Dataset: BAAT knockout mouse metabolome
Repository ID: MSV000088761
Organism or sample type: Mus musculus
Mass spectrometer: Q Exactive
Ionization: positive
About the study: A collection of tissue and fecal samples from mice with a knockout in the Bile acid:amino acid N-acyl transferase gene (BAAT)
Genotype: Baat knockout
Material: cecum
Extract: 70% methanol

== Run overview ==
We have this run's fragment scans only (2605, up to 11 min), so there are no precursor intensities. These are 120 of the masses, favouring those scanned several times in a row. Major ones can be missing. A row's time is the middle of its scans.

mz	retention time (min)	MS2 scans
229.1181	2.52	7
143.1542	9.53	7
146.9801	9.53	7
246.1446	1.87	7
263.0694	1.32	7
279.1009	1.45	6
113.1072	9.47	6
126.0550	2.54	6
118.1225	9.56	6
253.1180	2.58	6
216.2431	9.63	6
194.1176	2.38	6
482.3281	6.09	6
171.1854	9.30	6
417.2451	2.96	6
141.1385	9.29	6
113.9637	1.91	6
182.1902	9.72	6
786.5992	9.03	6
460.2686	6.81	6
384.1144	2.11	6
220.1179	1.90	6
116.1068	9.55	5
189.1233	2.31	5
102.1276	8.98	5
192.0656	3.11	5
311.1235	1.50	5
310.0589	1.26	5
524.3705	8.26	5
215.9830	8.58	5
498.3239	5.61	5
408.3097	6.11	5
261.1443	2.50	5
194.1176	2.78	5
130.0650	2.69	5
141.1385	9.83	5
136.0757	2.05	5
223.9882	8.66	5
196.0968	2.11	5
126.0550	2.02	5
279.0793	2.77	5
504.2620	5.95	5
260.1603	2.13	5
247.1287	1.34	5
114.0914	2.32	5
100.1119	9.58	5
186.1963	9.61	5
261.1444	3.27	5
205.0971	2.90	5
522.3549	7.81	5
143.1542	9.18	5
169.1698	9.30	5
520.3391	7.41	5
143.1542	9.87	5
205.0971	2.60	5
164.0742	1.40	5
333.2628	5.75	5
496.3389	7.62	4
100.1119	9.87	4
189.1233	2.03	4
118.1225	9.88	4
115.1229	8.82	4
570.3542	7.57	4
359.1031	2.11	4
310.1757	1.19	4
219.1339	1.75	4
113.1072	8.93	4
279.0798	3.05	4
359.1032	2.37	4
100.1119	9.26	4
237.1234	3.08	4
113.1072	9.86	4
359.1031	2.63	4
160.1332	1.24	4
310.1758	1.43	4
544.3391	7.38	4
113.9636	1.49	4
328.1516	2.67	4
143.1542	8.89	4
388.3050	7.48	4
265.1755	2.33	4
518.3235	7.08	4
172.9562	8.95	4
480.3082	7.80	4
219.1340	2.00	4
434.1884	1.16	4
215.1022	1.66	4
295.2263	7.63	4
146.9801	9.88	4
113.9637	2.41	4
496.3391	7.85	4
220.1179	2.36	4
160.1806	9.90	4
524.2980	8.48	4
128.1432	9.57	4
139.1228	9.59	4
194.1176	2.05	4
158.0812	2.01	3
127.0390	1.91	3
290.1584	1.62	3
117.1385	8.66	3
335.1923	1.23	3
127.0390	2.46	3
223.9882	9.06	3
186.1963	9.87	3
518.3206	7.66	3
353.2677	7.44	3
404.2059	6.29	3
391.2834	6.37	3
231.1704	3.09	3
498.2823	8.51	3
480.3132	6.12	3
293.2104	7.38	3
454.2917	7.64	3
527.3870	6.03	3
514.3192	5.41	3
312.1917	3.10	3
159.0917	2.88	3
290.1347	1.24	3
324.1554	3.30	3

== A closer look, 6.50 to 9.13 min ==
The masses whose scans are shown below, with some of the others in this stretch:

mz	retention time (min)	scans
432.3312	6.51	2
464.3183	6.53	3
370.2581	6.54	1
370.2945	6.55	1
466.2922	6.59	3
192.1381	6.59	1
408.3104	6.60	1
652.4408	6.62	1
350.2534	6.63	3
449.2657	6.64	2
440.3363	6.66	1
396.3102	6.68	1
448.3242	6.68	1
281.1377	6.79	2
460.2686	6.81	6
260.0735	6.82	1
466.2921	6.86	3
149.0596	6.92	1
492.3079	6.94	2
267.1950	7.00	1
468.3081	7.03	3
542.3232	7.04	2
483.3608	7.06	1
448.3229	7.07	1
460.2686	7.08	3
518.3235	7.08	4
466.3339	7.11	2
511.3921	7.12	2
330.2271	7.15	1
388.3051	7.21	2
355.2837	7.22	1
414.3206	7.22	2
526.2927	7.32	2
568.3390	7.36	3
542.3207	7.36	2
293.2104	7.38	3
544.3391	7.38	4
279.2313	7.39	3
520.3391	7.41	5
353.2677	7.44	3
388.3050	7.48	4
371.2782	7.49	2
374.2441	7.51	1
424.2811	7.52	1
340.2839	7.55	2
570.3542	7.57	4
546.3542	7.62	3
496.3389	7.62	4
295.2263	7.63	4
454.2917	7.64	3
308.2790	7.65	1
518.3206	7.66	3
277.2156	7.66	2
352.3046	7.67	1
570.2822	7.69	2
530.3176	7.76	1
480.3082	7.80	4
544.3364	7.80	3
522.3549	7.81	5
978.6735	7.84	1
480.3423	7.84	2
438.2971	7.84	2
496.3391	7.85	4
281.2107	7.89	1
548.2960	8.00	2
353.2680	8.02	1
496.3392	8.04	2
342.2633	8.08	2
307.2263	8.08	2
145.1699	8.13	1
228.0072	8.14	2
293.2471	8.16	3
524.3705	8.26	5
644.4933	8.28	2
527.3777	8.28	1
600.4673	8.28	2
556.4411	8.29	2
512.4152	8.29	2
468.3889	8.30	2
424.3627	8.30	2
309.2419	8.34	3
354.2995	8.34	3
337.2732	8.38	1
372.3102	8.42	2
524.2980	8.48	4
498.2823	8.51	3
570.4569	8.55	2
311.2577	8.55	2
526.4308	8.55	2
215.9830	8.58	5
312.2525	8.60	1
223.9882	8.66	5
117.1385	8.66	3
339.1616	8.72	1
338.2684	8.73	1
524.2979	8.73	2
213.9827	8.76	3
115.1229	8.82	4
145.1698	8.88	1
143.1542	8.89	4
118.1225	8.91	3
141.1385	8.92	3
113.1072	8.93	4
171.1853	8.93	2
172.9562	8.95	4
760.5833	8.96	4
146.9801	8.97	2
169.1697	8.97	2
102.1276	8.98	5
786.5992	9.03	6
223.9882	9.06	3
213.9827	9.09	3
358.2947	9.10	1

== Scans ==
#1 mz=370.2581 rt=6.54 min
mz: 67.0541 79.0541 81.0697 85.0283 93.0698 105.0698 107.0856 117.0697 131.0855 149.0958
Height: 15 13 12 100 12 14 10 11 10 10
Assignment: Level 3: CAR 13:2;O | C20H35NO5 | [M+H]+. Only the carbons, unsaturation and extra oxygens of the chain are known.
Assigned peaks: m/z 67.0541 C5H7+; m/z 79.0541 C6H7+; m/z 81.0697 C6H9+; m/z 85.0283 C4H5O2+; m/z 93.0698 C7H9+; m/z 105.0698 C8H9+; m/z 107.0856 C8H11+; m/z 117.0697 C9H9+; m/z 131.0855 C10H11+; m/z 149.0958 C10H13O+

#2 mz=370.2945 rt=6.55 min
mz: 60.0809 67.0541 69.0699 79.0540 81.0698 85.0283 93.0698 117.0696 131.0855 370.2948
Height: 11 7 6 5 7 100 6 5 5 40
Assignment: Fragments are those of a acylcarnitine. Mass fits CAR 14:1, C21H39NO4, as [M+H]+. Double-bond position and branching are not determined.
Assigned peaks: m/z 60.0809 C3H10N+; m/z 67.0541 C5H7+; m/z 69.0699 C5H9+; m/z 79.0540 C6H7+; m/z 81.0698 C6H9+; m/z 85.0283 C4H5O2+; m/z 93.0698 C7H9+; m/z 117.0696 C9H9+; m/z 131.0855 C10H11+; m/z 370.2948 C21H40NO4+ precursor

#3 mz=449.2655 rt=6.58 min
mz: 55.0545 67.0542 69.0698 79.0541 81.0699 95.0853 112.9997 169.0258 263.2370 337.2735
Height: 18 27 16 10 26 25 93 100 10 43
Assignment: Tentatively CCCCCC=CCC=CCCCCCCCC(=O)OCC(O)COP(=O)(O)OC or a related isomer (C22H41O7P, [M+H]+). Confidence 0.54.
Assigned peaks: m/z 55.0545 C4H7+; m/z 67.0542 C5H7+; m/z 69.0698 C5H9+; m/z 79.0541 C6H7+; m/z 81.0699 C6H9+; m/z 95.0853 C7H11+; m/z 112.9997 CH6O4P+; m/z 169.0258 C4H10O5P+; m/z 263.2370 C18H31O+; m/z 337.2735 C21H37O3+

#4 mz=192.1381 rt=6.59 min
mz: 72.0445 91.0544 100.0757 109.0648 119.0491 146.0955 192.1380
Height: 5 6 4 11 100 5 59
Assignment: Ion formula C12H18NO+; adduct and structure open. Confidence 1.00.
Assigned peaks: m/z 72.0445 C3H6NO+; m/z 91.0544 C7H7+; m/z 100.0757 C5H10NO+ (C7H8 lost); m/z 109.0648 C7H9O+ (C5H9N lost); m/z 119.0491 C8H7O+ (C4H11N lost); m/z 146.0955 C10H12N+ (C2H6O lost); m/z 192.1380 C12H18NO+ precursor

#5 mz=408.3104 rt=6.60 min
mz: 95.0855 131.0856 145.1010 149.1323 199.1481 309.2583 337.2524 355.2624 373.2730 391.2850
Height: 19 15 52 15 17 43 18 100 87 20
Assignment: Level 2: 12-Ketolithocholic acid | C24H38O4 | [M+NH4]+ | CC(CCC(=O)O)C1CCC2C3CCC4CC(O)CCC4(C)C3CC(=O)C12C A positional isomer or stereoisomer could give the same spectrum.
Assigned peaks: m/z 95.0855 C7H11+; m/z 131.0856 C10H11+; m/z 145.1010 C11H13+; m/z 149.1323 C11H17+; m/z 199.1481 C15H19+; m/z 309.2583 C23H33+; m/z 337.2524 C24H33O+; m/z 355.2624 C24H35O2+ (2 H2O + NH3 lost); m/z 373.2730 C24H37O3+ (H2O + NH3 lost); m/z 391.2850 C24H39O4+ (NH3 lost)

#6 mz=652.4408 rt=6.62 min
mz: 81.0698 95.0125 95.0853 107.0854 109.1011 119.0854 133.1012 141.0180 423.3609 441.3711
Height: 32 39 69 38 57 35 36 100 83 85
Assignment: C36H62NO9+; most likely C36H58O9 as [M+NH4]+. No structure assigned. Confidence 0.95.
Assigned peaks: m/z 81.0698 C6H9+; m/z 95.0125 C5H3O2+; m/z 95.0853 C7H11+; m/z 107.0854 C8H11+; m/z 109.1011 C8H13+; m/z 119.0854 C9H11+; m/z 133.1012 C10H13+; m/z 141.0180 C6H5O4+; m/z 423.3609 C30H47O+; m/z 441.3711 C30H49O2+

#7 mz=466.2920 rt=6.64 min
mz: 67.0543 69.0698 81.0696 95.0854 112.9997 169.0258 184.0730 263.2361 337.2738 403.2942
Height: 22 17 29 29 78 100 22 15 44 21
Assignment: Comes out with scan 3, and together they fit one molecule, C22H41O7P, as [M+H]+ there and [M+NH4]+ here. So this ion is probably C22H45NO7P+.
Assigned peaks: m/z 67.0543 C5H7+; m/z 69.0698 C5H9+; m/z 81.0696 C6H9+; m/z 95.0854 C7H11+; m/z 112.9997 CH6O4P+; m/z 169.0258 C4H10O5P+; m/z 184.0730 C5H15NO4P+; m/z 263.2361 C18H31O+; m/z 337.2738 C21H37O3+

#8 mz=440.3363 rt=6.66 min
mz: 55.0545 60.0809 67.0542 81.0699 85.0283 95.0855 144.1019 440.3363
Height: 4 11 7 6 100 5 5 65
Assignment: Lipid: CAR 18:2;O (C25H45NO5, [M+H]+).
Assigned peaks: m/z 55.0545 C4H7+; m/z 60.0809 C3H10N+; m/z 67.0542 C5H7+; m/z 81.0699 C6H9+; m/z 85.0283 C4H5O2+; m/z 95.0855 C7H11+; m/z 144.1019 C7H14NO2+; m/z 440.3363 C25H46NO5+ precursor

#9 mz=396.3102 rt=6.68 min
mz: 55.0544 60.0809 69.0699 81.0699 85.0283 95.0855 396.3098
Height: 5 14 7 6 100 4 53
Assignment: Ion formula C23H42NO4+; adduct and structure open. Confidence 1.00.
Assigned peaks: m/z 55.0544 C4H7+; m/z 60.0809 C3H10N+; m/z 69.0699 C5H9+; m/z 81.0699 C6H9+; m/z 85.0283 C4H5O2+; m/z 95.0855 C7H11+; m/z 396.3098 C23H42NO4+ precursor

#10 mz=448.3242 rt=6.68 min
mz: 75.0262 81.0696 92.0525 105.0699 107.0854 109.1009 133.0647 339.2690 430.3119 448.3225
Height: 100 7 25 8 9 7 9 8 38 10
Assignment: C27H46NO2S+; most likely C27H47NO3S as [M+H-H2O]+. No structure assigned. This scan alone may not settle the call. Confidence 0.71.
Assigned peaks: m/z 75.0262 C3H7S+; m/z 81.0696 C6H9+; m/z 92.0525 C3H10NS+; m/z 105.0699 C8H9+; m/z 107.0854 C8H11+; m/z 109.1009 C8H13+; m/z 133.0647 C9H9O+; m/z 339.2690 C24H35O+; m/z 430.3119 C27H44NOS+ (H2O lost); m/z 448.3225 C27H46NO2S+ precursor
Chance of each structure for C27H47NO3S [M+H-H2O]+: CSCCNC(=O)CCC(C)C1CCC2C3C(O)CC4CC(O)CCC4(C)C3CCC12C 0.15; CSCCNC(=O)CCC(C)C1CCC2C3CC(O)C4CC(O)CCC4(C)C3CCC12C (in silico) 0.07; not listed 0.78

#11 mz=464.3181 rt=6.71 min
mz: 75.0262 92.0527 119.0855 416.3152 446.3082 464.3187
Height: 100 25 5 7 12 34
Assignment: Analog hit: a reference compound | CSCCNC1CCC2(C)C(C1)CC(O)C1C2CC(O)C2(C)C(C(C)CCC(=O)O)CCC12 | [M+H]+ | delta -18.0106 | -H2O. That gives C27H46NO3S+. Most simply water lost: an anhydro form, or an in-source dehydration ion of the same compound, position undetermined. The link is tentative.
Assigned peaks: m/z 75.0262 C3H7S+; m/z 92.0527 C3H10NS+; m/z 119.0855 C9H11+; m/z 446.3082 C27H44NO2S+ (H2O lost); m/z 464.3187 C27H46NO3S+ precursor

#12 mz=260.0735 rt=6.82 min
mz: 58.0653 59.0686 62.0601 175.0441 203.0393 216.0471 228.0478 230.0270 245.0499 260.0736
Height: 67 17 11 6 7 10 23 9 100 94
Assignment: Tentative composition C14H14NO2S+. This scan alone may not settle the call. Confidence 0.71.
Assigned peaks: m/z 58.0653 C3H8N+; m/z 62.0601 C2H8NO+; m/z 216.0471 C12H10NOS+ (C2H4O lost); m/z 228.0478 C13H10NOS+ (CH4O lost); m/z 230.0270 C12H8NO2S+ (C2H6 lost); m/z 245.0499 C13H11NO2S+•; m/z 260.0736 C14H14NO2S+ precursor

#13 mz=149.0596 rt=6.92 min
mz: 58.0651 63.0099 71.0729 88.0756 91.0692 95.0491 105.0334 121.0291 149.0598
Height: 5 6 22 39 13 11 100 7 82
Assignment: C9H9O2+; most likely C9H8O2 as [M+H]+. No structure assigned. Confidence 0.97.
Assigned peaks: m/z 95.0491 C6H7O+ (C3H2O lost); m/z 105.0334 C7H5O+ (C2H4O lost); m/z 121.0291 C7H5O2+ (C2H4 lost); m/z 149.0598 C9H9O2+ precursor
Chance of each structure for C9H8O2 [M+H]+: Vinyl benzoate, C=COC(=O)c1ccccc1 0.41; 5,6-didehydro-3,4a-dihydro-2H-cyclohepta[b][1,4]dioxine, C1#CC2OCCOC2=CC=C1 0.17; not listed 0.42

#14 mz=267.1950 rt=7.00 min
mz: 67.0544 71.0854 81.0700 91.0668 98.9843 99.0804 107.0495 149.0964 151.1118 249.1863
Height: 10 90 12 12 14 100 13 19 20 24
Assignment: Ion formula C16H27O3+; adduct and structure open. Confidence 1.00.
Assigned peaks: m/z 67.0544 C5H7+; m/z 71.0854 C5H11+; m/z 81.0700 C6H9+; m/z 99.0804 C6H11O+; m/z 107.0495 C7H7O+; m/z 149.0964 C10H13O+; m/z 151.1118 C10H15O+

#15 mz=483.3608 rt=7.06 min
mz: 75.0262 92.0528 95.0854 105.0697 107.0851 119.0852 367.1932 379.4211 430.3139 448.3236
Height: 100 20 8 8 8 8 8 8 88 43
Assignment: Tentatively CSCCNC(=O)CCC(C)C1CCC2C3C(O)CC4CC(O)CCC4(C)C3CCC12C or a related isomer (C27H47NO3S, [M+NH4]+). Confidence 0.51.
Assigned peaks: m/z 75.0262 C3H7S+; m/z 92.0528 C3H10NS+; m/z 95.0854 C7H11+; m/z 105.0697 C8H9+; m/z 107.0851 C8H11+; m/z 119.0852 C9H11+; m/z 430.3139 C27H44NOS+ (2 H2O + NH3 lost); m/z 448.3236 C27H46NO2S+ (H2O + NH3 lost)
Chance of each structure for C27H47NO3S [M+NH4]+: CSCCNC(=O)CCC(C)C1CCC2C3C(O)CC4CC(O)CCC4(C)C3CCC12C 0.18; CSCCNC(=O)CCC(C)C1CCC2C3CCC4CC(O)CCC4(C)C3CC(O)C12C 0.12; not listed 0.70

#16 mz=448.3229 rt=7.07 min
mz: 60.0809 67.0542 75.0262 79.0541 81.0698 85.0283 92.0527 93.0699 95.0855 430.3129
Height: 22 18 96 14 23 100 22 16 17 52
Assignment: Elutes with scan 15, and together they fit one molecule, C27H47NO3S, as [M+NH4]+ there and [M+H-H2O]+ here. So this ion is probably C27H46NO2S+.
Assigned peaks: m/z 60.0809 C3H10N+; m/z 67.0542 C5H7+; m/z 75.0262 C3H7S+; m/z 79.0541 C6H7+; m/z 81.0698 C6H9+; m/z 85.0283 C4H5O2+; m/z 92.0527 C3H10NS+; m/z 93.0699 C7H9+; m/z 95.0855 C7H11+; m/z 430.3129 C27H44NOS+ (H2O lost)

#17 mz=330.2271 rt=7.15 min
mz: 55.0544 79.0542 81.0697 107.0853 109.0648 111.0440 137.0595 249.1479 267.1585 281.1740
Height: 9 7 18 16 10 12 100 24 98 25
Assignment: C17H32NO5+; most likely C17H28O5 as [M+NH4]+. No structure assigned. Confidence 0.96.
Assigned peaks: m/z 55.0544 C4H7+; m/z 79.0542 C6H7+; m/z 81.0697 C6H9+; m/z 107.0853 C8H11+; m/z 109.0648 C7H9O+; m/z 111.0440 C6H7O2+; m/z 137.0595 C8H9O2+; m/z 249.1479 C15H21O3+; m/z 267.1585 C15H23O4+; m/z 281.1740 C16H25O4+
Chance of each structure for C17H28O5 [M+NH4]+: methyl 9-(2-methoxy-3,4-dimethyl-5-oxofuran-2-yl)nonanoate, COC(=O)CCCCCCCCC1(OC)OC(=O)C(C)=C1C 0.44; dimethyl 2-(2-oxocyclododecyl)propanedioate, COC(=O)C(C(=O)OC)C1CCCCCCCCCCC1=O 0.08; not listed 0.48

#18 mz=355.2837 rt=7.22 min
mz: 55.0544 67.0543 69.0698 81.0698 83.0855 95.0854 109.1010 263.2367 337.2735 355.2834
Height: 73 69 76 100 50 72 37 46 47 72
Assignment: C21H39O4+; most likely C21H38O4 as [M+H]+. No structure assigned. Confidence 0.95. Class: Fatty Acyls.
Assigned peaks: m/z 55.0544 C4H7+; m/z 67.0543 C5H7+; m/z 69.0698 C5H9+; m/z 81.0698 C6H9+; m/z 83.0855 C6H11+; m/z 95.0854 C7H11+; m/z 109.1010 C8H13+; m/z 263.2367 C18H31O+ (C3H8O3 lost); m/z 337.2735 C21H37O3+ (H2O lost); m/z 355.2834 C21H39O4+ precursor

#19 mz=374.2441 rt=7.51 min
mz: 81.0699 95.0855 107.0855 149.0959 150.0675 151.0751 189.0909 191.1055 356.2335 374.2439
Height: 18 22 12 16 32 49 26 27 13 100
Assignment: Neutral losses: H2O to 356.2335. Formula candidates: C21H32N3O3+ 0.75. Top candidate: [M+H]+ of C21H31N3O3. Under C21H32N3O3+: assigned ions: 356.2335 C21H30N3O2+, 191.1055 C12H15O2+, 189.0909 C12H13O2+, 151.0751 C9H11O2+, 149.0959 C10H13O+, 107.0855 C8H11+, 95.0855 C7H11+, 81.0699 C6H9+.

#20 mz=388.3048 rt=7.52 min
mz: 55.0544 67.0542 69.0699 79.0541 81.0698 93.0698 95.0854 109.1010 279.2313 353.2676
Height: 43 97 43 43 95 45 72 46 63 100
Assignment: C21H42NO5+; most likely C21H38O5 as [M+NH4]+. No structure assigned. Confidence 0.98.
Assigned peaks: m/z 55.0544 C4H7+; m/z 67.0542 C5H7+; m/z 69.0699 C5H9+; m/z 79.0541 C6H7+; m/z 81.0698 C6H9+; m/z 93.0698 C7H9+; m/z 95.0854 C7H11+; m/z 109.1010 C8H13+; m/z 279.2313 C18H31O2+; m/z 353.2676 C21H37O4+ (H2O + NH3 lost)

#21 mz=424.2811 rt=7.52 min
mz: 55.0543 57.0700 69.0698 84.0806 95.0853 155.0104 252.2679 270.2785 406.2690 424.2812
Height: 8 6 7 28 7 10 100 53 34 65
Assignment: C20H43NO6P+; most likely C20H42NO6P as [M+H]+. No structure assigned. Confidence 0.87. Class: Glycerophospholipids.
Assigned peaks: m/z 55.0543 C4H7+; m/z 57.0700 C4H9+; m/z 69.0698 C5H9+; m/z 84.0806 C5H10N+; m/z 95.0853 C7H11+; m/z 155.0104 C3H8O5P+; m/z 252.2679 C17H34N+; m/z 270.2785 C17H36NO+; m/z 424.2812 C20H43NO6P+ precursor

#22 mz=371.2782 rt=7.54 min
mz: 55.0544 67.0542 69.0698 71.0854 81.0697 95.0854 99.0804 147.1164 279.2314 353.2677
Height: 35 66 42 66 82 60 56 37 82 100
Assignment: Elutes with scan 20, and together they fit one molecule, C21H38O5, as [M+NH4]+ there and [M+H]+ here. The ion is then C21H39O5+.
Assigned peaks: m/z 55.0544 C4H7+; m/z 67.0542 C5H7+; m/z 69.0698 C5H9+; m/z 71.0854 C5H11+; m/z 81.0697 C6H9+; m/z 95.0854 C7H11+; m/z 99.0804 C6H11O+; m/z 147.1164 C11H15+; m/z 279.2314 C18H31O2+ (C3H8O3 lost); m/z 353.2677 C21H37O4+ (H2O lost)

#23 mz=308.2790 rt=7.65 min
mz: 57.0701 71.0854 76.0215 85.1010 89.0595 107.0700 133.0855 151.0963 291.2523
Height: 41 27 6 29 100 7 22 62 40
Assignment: C16H38NO4+; most likely C16H34O4 as [M+NH4]+. No structure assigned. Confidence 0.97. Class: Organooxygen compounds.
Assigned peaks: m/z 57.0701 C4H9+; m/z 71.0854 C5H11+; m/z 85.1010 C6H13+; m/z 107.0700 C4H11O3+; m/z 151.0963 C6H15O4+; m/z 291.2523 C16H35O4+ (NH3 lost)
Chance of each structure for C16H34O4 [M+NH4]+: 2-[2-(2-decoxyethoxy)ethoxy]ethanol, CCCCCCCCCCOCCOCCOCCO 0.49; 2-[2-[2-(8-methylnonoxy)ethoxy]ethoxy]ethanol, CC(C)CCCCCCCOCCOCCOCCO 0.14; 2-[2-[2-(3-methylnonoxy)ethoxy]ethoxy]ethanol, CCCCCCC(C)CCOCCOCCOCCO 0.06; 2-[2-[2-(7-methylnonoxy)ethoxy]ethoxy]ethanol, CCC(C)CCCCCCOCCOCCOCCO 0.04; not listed 0.27

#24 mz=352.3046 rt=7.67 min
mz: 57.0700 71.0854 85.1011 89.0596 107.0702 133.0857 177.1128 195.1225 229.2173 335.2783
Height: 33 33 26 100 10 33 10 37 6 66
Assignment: C18H42NO5+; most likely C18H38O5 as [M+NH4]+. No structure assigned. Confidence 0.97. Class: Organooxygen compounds.
Assigned peaks: m/z 57.0700 C4H9+; m/z 71.0854 C5H11+; m/z 85.1011 C6H13+; m/z 107.0702 C4H11O3+; m/z 195.1225 C8H19O5+; m/z 335.2783 C18H39O5+ (NH3 lost)
Chance of each structure for C18H38O5 [M+NH4]+: 2-[2-[2-(2-decoxyethoxy)ethoxy]ethoxy]ethanol, CCCCCCCCCCOCCOCCOCCOCCO 0.37; 2-[2-[2-[2-(8-methylnonoxy)ethoxy]ethoxy]ethoxy]ethanol, CC(C)CCCCCCCOCCOCCOCCOCCO 0.05; not listed 0.58

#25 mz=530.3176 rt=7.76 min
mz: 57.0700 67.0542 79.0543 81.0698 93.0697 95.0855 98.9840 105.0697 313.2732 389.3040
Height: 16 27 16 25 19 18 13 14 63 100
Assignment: Fragments with one fitting formula: 105.0697 C8H9+, 95.0855 C7H11+, 93.0697 C7H9+, 81.0698 C6H9+, 79.0543 C6H7+, 67.0542 C5H7+, 57.0700 C4H9+.

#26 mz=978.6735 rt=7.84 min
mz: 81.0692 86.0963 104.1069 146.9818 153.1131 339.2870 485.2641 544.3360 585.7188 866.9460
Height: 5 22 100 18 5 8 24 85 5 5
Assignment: Fragments with one fitting formula: 104.1069 C5H14NO+, 86.0963 C5H12N+. Commonly read as 104.1069 (choline), 86.0963 (leucine or isoleucine immonium), though other structures fit.

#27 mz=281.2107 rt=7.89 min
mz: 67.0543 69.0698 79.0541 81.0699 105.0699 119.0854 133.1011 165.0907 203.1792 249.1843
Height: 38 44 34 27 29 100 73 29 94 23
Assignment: Ion formula C17H29O3+; adduct and structure open. Confidence 0.99.
Assigned peaks: m/z 67.0543 C5H7+; m/z 69.0698 C5H9+; m/z 79.0541 C6H7+; m/z 81.0699 C6H9+; m/z 105.0699 C8H9+; m/z 119.0854 C9H11+; m/z 133.1011 C10H13+; m/z 165.0907 C10H13O2+; m/z 203.1792 C15H23+ (C2H6O3 lost); m/z 249.1843 C16H25O2+ (CH4O lost)

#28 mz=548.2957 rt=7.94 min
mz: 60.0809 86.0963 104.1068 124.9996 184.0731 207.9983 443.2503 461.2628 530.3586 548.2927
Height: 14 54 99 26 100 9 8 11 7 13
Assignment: Ion formula C24H48NNaO9P+; adduct and structure open. Another ion of the same compound would help confirm this. Confidence 0.90.
Assigned peaks: m/z 60.0809 C3H10N+; m/z 86.0963 C5H12N+; m/z 104.1068 C5H14NO+; m/z 207.9983 C3H8NNaO6P+; m/z 461.2628 C21H43NaO7P+ (C3H5NO2 lost); m/z 548.2927 C24H48NNaO9P+ precursor

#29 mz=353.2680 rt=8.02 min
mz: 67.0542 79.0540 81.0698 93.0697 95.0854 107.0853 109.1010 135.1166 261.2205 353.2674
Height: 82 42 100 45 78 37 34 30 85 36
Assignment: A weak lead: MG 18:3, C21H36O4, [M+H]+. Confidence 0.57.
Assigned peaks: m/z 67.0542 C5H7+; m/z 79.0540 C6H7+; m/z 81.0698 C6H9+; m/z 93.0697 C7H9+; m/z 95.0854 C7H11+; m/z 107.0853 C8H11+; m/z 109.1010 C8H13+; m/z 135.1166 C10H15+; m/z 261.2205 C18H29O+ (C3H8O3 lost); m/z 353.2674 C21H37O4+ precursor

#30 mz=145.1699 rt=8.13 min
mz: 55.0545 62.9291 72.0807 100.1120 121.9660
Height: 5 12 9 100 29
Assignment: C8H21N2+; most likely C8H20N2 as [M+H]+. No structure assigned. Confidence 0.96. Class: Organonitrogen compounds.
Assigned peaks: m/z 55.0545 C4H7+; m/z 72.0807 C4H10N+ (C4H11N lost); m/z 100.1120 C6H14N+ (C2H7N lost)
Chance of each structure for C8H20N2 [M+H]+: 1-N,1-N,3-N,3-N-tetramethylbutane-1,3-diamine, CC(CCN(C)C)N(C)C 0.12; 1-N,3-N-diethylbutane-1,3-diamine, CCNCCC(C)NCC 0.03; not listed 0.85

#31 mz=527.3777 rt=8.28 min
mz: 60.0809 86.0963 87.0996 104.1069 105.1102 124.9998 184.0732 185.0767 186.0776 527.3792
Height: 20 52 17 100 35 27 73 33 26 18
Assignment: Fragments with one fitting formula: 104.1069 C5H14NO+, 86.0963 C5H12N+, 60.0809 C3H10N+. Commonly read as 104.1069 (choline), though other structures fit.

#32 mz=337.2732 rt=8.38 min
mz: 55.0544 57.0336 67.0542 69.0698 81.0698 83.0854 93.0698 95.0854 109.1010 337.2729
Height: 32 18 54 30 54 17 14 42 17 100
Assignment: Ion formula C21H37O3+; adduct and structure open. Possibly formed in the source. Confidence 1.00.
Assigned peaks: m/z 55.0544 C4H7+; m/z 57.0336 C3H5O+; m/z 67.0542 C5H7+; m/z 69.0698 C5H9+; m/z 81.0698 C6H9+; m/z 83.0854 C6H11+; m/z 93.0698 C7H9+; m/z 95.0854 C7H11+; m/z 109.1010 C8H13+; m/z 337.2729 C21H37O3+ precursor

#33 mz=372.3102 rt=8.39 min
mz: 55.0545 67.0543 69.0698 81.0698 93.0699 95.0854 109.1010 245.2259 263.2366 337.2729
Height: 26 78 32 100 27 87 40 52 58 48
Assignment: Tentative: MG 18:2 (C21H38O4, [M+NH4]+).
Assigned peaks: m/z 81.0698 C6H9+; m/z 93.0699 C7H9+; m/z 95.0854 C7H11+; m/z 109.1010 C8H13+; m/z 245.2259 C18H29+; m/z 263.2366 C18H31O+; m/z 337.2729 C21H37O3+ (H2O + NH3 lost)

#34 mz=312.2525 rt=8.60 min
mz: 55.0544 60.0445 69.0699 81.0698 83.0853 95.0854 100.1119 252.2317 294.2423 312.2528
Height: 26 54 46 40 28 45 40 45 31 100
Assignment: Ion formula C18H34NO3+; adduct and structure open. Confidence 0.99.
Assigned peaks: m/z 55.0544 C4H7+; m/z 60.0445 C2H6NO+; m/z 69.0699 C5H9+; m/z 81.0698 C6H9+; m/z 83.0853 C6H11+; m/z 95.0854 C7H11+; m/z 100.1119 C6H14N+; m/z 252.2317 C16H30NO+ (C2H4O2 lost); m/z 294.2423 C18H32NO2+ (H2O lost); m/z 312.2528 C18H34NO3+ precursor

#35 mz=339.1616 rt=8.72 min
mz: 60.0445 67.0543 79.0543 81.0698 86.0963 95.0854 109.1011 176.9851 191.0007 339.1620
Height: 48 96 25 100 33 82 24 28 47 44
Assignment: Fragments with one fitting formula: 109.1011 C8H13+, 95.0854 C7H11+, 86.0963 C5H12N+, 81.0698 C6H9+, 79.0543 C6H7+, 67.0543 C5H7+, 60.0445 C2H6NO+. Commonly read as 86.0963 (leucine or isoleucine immonium), though other structures fit.

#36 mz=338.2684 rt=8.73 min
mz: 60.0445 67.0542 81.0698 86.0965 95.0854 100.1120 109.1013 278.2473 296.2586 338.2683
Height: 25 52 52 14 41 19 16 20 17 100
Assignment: Ion formula C20H36NO3+; adduct and structure open. Confidence 1.00.
Assigned peaks: m/z 60.0445 C2H6NO+; m/z 67.0542 C5H7+; m/z 81.0698 C6H9+; m/z 86.0965 C5H12N+; m/z 95.0854 C7H11+; m/z 100.1120 C6H14N+; m/z 109.1013 C8H13+; m/z 278.2473 C18H32NO+ (C2H4O2 lost); m/z 296.2586 C18H34NO2+ (C2H2O lost); m/z 338.2683 C20H36NO3+ precursor
Chance of each structure for C20H35NO3 [M+H]+: 2-acetamidooctadeca-9,12-dienoic acid, CCCCCC=CCC=CCCCCCCC(NC(C)=O)C(=O)O 0.33; [(2S,3R,11E)-2-acetamidohexadeca-11,15-dien-3-yl] acetate, C=CCCC=CCCCCCCCC(OC(C)=O)C(C)NC(C)=O 0.10; not listed 0.57

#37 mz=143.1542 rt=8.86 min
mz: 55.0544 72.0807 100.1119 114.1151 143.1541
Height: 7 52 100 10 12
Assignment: Ion formula C8H19N2+; adduct and structure open. Confidence 0.99.
Assigned peaks: m/z 55.0544 C4H7+ (C4H12N2 lost); m/z 72.0807 C4H10N+ (C4H9N lost); m/z 100.1119 C6H14N+ (C2H5N lost); m/z 143.1541 C8H19N2+ precursor

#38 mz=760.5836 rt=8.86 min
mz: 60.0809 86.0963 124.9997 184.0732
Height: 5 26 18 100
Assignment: PC 34:1, C42H82NO8P, [M+H]+; phosphatidylcholine by its class-specific fragments. Only the total of carbons and double bonds is known.
Assigned peaks: m/z 60.0809 C3H10N+; m/z 86.0963 C5H12N+; m/z 124.9997 C2H6O4P+; m/z 184.0732 C5H15NO4P+

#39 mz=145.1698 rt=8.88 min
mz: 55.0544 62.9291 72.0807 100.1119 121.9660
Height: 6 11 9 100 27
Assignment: Tentative composition C8H21N2+. Confidence 0.71.
Assigned peaks: m/z 55.0544 C4H7+; m/z 72.0807 C4H10N+ (C4H11N lost); m/z 100.1119 C6H14N+ (C2H7N lost)
Chance of each structure for C8H20N2 [M+H]+: 1-N,1-N,3-N,3-N-tetramethylbutane-1,3-diamine, CC(CCN(C)C)N(C)C 0.10; N',N'-dimethylhexane-1,6-diamine, CN(C)CCCCCCN 0.07; N,N'-diethylbutane-1,4-diamine, CCNCCCCNCC 0.04; not listed 0.79

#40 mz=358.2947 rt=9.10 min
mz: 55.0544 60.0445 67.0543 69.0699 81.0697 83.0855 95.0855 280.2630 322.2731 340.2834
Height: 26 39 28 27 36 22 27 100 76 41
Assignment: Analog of Cer 20:1;O2; mass difference +15.9949, +O. Ion C20H40NO4+, neutral C20H39NO4. The scaffold is a hypothesis.
Assigned peaks: m/z 55.0544 C4H7+; m/z 60.0445 C2H6NO+; m/z 67.0543 C5H7+; m/z 69.0699 C5H9+; m/z 81.0697 C6H9+; m/z 83.0855 C6H11+; m/z 95.0855 C7H11+; m/z 280.2630 C18H34NO+ (C2H6O3 lost); m/z 322.2731 C20H36NO2+ (2 H2O lost); m/z 340.2834 C20H38NO3+ (H2O lost)

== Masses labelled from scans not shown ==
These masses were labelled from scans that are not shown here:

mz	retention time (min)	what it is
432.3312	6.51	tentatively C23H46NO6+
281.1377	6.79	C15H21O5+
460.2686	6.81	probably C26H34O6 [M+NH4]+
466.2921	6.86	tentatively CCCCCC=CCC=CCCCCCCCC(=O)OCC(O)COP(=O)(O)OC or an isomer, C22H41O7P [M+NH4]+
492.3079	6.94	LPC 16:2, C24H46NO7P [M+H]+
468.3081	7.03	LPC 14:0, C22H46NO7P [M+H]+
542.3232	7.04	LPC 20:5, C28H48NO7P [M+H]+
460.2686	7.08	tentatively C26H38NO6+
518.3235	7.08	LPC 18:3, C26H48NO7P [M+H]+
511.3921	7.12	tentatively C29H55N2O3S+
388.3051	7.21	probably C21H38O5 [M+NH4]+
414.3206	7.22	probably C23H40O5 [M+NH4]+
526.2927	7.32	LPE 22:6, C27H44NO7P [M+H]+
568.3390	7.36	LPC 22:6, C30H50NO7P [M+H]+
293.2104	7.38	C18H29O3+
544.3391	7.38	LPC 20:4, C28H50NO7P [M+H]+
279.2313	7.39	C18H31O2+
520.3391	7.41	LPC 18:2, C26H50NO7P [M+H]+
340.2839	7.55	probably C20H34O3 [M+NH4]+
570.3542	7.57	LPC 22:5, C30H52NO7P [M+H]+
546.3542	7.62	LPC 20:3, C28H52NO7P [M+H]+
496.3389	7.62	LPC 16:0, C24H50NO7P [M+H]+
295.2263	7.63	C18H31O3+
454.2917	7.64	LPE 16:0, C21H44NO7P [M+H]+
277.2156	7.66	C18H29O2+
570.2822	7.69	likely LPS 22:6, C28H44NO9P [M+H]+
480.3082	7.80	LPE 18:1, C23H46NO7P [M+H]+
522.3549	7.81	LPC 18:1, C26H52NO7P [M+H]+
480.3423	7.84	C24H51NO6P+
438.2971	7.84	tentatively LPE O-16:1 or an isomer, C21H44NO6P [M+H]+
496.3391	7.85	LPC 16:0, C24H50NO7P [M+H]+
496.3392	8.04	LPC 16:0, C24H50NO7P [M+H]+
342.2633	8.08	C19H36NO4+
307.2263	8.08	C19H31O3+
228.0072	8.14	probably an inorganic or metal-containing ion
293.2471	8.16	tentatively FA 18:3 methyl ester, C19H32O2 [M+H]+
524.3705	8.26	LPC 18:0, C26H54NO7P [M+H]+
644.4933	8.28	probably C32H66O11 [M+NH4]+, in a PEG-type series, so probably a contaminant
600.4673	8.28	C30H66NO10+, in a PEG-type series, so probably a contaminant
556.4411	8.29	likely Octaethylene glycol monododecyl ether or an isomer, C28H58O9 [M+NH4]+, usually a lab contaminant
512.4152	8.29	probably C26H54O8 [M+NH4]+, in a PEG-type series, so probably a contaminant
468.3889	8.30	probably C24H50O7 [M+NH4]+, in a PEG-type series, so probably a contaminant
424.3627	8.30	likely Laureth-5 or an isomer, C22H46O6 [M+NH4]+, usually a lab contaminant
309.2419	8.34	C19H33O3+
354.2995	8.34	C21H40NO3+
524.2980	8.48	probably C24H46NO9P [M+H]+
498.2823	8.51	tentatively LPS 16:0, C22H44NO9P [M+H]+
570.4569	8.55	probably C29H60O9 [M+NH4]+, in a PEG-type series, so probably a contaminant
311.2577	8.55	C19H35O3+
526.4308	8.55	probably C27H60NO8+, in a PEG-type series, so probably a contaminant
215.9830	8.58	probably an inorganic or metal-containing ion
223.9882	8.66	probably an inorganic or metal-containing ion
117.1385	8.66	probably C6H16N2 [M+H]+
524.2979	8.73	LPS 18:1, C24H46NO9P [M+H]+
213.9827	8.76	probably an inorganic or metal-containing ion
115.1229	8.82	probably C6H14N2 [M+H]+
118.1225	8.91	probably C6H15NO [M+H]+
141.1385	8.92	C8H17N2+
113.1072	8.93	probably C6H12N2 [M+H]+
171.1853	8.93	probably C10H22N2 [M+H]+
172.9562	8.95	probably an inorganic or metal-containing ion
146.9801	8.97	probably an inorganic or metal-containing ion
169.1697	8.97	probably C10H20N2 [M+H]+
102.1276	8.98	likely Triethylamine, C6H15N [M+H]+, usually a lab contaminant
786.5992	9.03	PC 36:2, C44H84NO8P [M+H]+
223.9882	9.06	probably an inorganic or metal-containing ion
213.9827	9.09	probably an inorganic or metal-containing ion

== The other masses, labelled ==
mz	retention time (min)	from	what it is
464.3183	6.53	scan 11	C27H46NO3S+
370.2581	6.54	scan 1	CAR 13:2;O, C20H35NO5 [M+H]+
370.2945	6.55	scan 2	CAR 14:1, C21H39NO4 [M+H]+
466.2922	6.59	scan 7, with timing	probably [M+NH4]+ of the molecule that gives 449.2657 (tentatively CCCCCC=CCC=CCCCCCCCC(=O)OCC(O)COP(=O)(O)OC or an isomer)
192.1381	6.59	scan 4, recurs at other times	C12H18NO+ (perhaps background, or a peak's tail)
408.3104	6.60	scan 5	putatively 12-Ketolithocholic acid, C24H38O4 [M+NH4]+
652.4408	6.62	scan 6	probably C36H58O9 [M+NH4]+
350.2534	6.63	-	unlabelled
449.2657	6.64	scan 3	tentatively CCCCCC=CCC=CCCCCCCCC(=O)OCC(O)COP(=O)(O)OC or an isomer, C22H41O7P [M+H]+
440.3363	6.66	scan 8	CAR 18:2;O, C25H45NO5 [M+H]+
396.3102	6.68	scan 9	C23H42NO4+
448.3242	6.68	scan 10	probably C27H47NO3S [M+H-H2O]+
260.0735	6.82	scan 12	tentatively C14H14NO2S+
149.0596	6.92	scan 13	probably C9H8O2 [M+H]+
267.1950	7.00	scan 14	C16H27O3+
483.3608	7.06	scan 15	tentatively CSCCNC(=O)CCC(C)C1CCC2C3C(O)CC4CC(O)CCC4(C)C3CCC12C or an isomer, C27H47NO3S [M+NH4]+
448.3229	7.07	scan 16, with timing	probably [M+H-H2O]+ of the molecule that gives 483.3608 (C27H47NO3S)
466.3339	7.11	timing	probably [M+H]+ of the molecule that gives 483.3608 (C27H47NO3S)
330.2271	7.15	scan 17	probably C17H28O5 [M+NH4]+
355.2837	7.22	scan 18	probably C21H38O4 [M+H]+
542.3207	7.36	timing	probably [M+Na]+ of the molecule that gives 520.3391 (LPC 18:2)
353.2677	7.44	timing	probably [M+H-H2O]+ of the molecule that gives 371.2782 (C21H38O5)
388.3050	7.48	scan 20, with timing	probably [M+NH4]+ of the molecule that gives 371.2782 (C21H38O5)
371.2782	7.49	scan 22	probably C21H38O5 [M+H]+
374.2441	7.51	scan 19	unlabelled
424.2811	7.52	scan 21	probably C20H42NO6P [M+H]+
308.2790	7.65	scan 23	probably C16H34O4 [M+NH4]+
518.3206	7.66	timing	probably [M+Na]+ of the molecule that gives 496.3389 (LPC 16:0)
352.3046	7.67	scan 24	probably C18H38O5 [M+NH4]+
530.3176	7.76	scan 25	unlabelled
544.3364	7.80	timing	probably [M+Na]+ of the molecule that gives 522.3549 (LPC 18:1)
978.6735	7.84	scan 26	unlabelled
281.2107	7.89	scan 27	C17H29O3+
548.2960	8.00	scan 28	probably C24H48NNaO9P+
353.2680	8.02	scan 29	tentatively MG 18:3, C21H36O4 [M+H]+
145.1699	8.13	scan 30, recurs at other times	probably C8H20N2 [M+H]+ (perhaps background, or a peak's tail)
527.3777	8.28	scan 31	unlabelled
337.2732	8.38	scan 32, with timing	probably [M+H-H2O]+ of the molecule that gives 372.3102 (tentatively MG 18:2 or an isomer)
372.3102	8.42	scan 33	tentatively MG 18:2 or an isomer, C21H38O4 [M+NH4]+
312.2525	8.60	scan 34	C18H34NO3+
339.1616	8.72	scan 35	unlabelled
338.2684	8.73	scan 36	C20H36NO3+
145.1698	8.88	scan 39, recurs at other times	tentatively C8H21N2+ (perhaps background, or a peak's tail)
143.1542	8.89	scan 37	C8H19N2+
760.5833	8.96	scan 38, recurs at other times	PC 34:1, C42H82NO8P [M+H]+ (perhaps background, or a peak's tail)
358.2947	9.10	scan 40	C20H40NO4+

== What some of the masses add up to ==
- At 6.64 min, 2 masses probably come from one molecule, tentatively CCCCCC=CCC=CCCCCCCCC(=O)OCC(O)COP(=O)(O)OC or an isomer (C22H41O7P): 449.2657 [M+H]+ and 466.2922 [M+NH4]+.
- At 7.06 min, 3 masses probably come from one molecule, tentatively CSCCNC(=O)CCC(C)C1CCC2C3C(O)CC4CC(O)CCC4(C)C3CCC12C or an isomer (C27H47NO3S): 483.3608 [M+NH4]+, 466.3339 [M+H]+ and 448.3229 [M+H-H2O]+.
- At 7.41 min, 2 masses probably come from one molecule, LPC 18:2 (C26H50NO7P): 520.3391 [M+H]+ and 542.3207 [M+Na]+.
- At 7.49 min, 3 masses probably come from one molecule, C21H38O5: 371.2782 [M+H]+, 388.3050 [M+NH4]+ and 353.2677 [M+H-H2O]+.
- At 7.62 min, 2 masses probably come from one molecule, LPC 16:0 (C24H50NO7P): 496.3389 [M+H]+ and 518.3206 [M+Na]+.
- At 7.81 min, 2 masses probably come from one molecule, LPC 18:1 (C26H52NO7P): 522.3549 [M+H]+ and 544.3364 [M+Na]+.
- At 8.42 min, 2 masses probably come from one molecule, tentatively MG 18:2 or an isomer (C21H38O4): 372.3102 [M+NH4]+ and 337.2732 [M+H-H2O]+.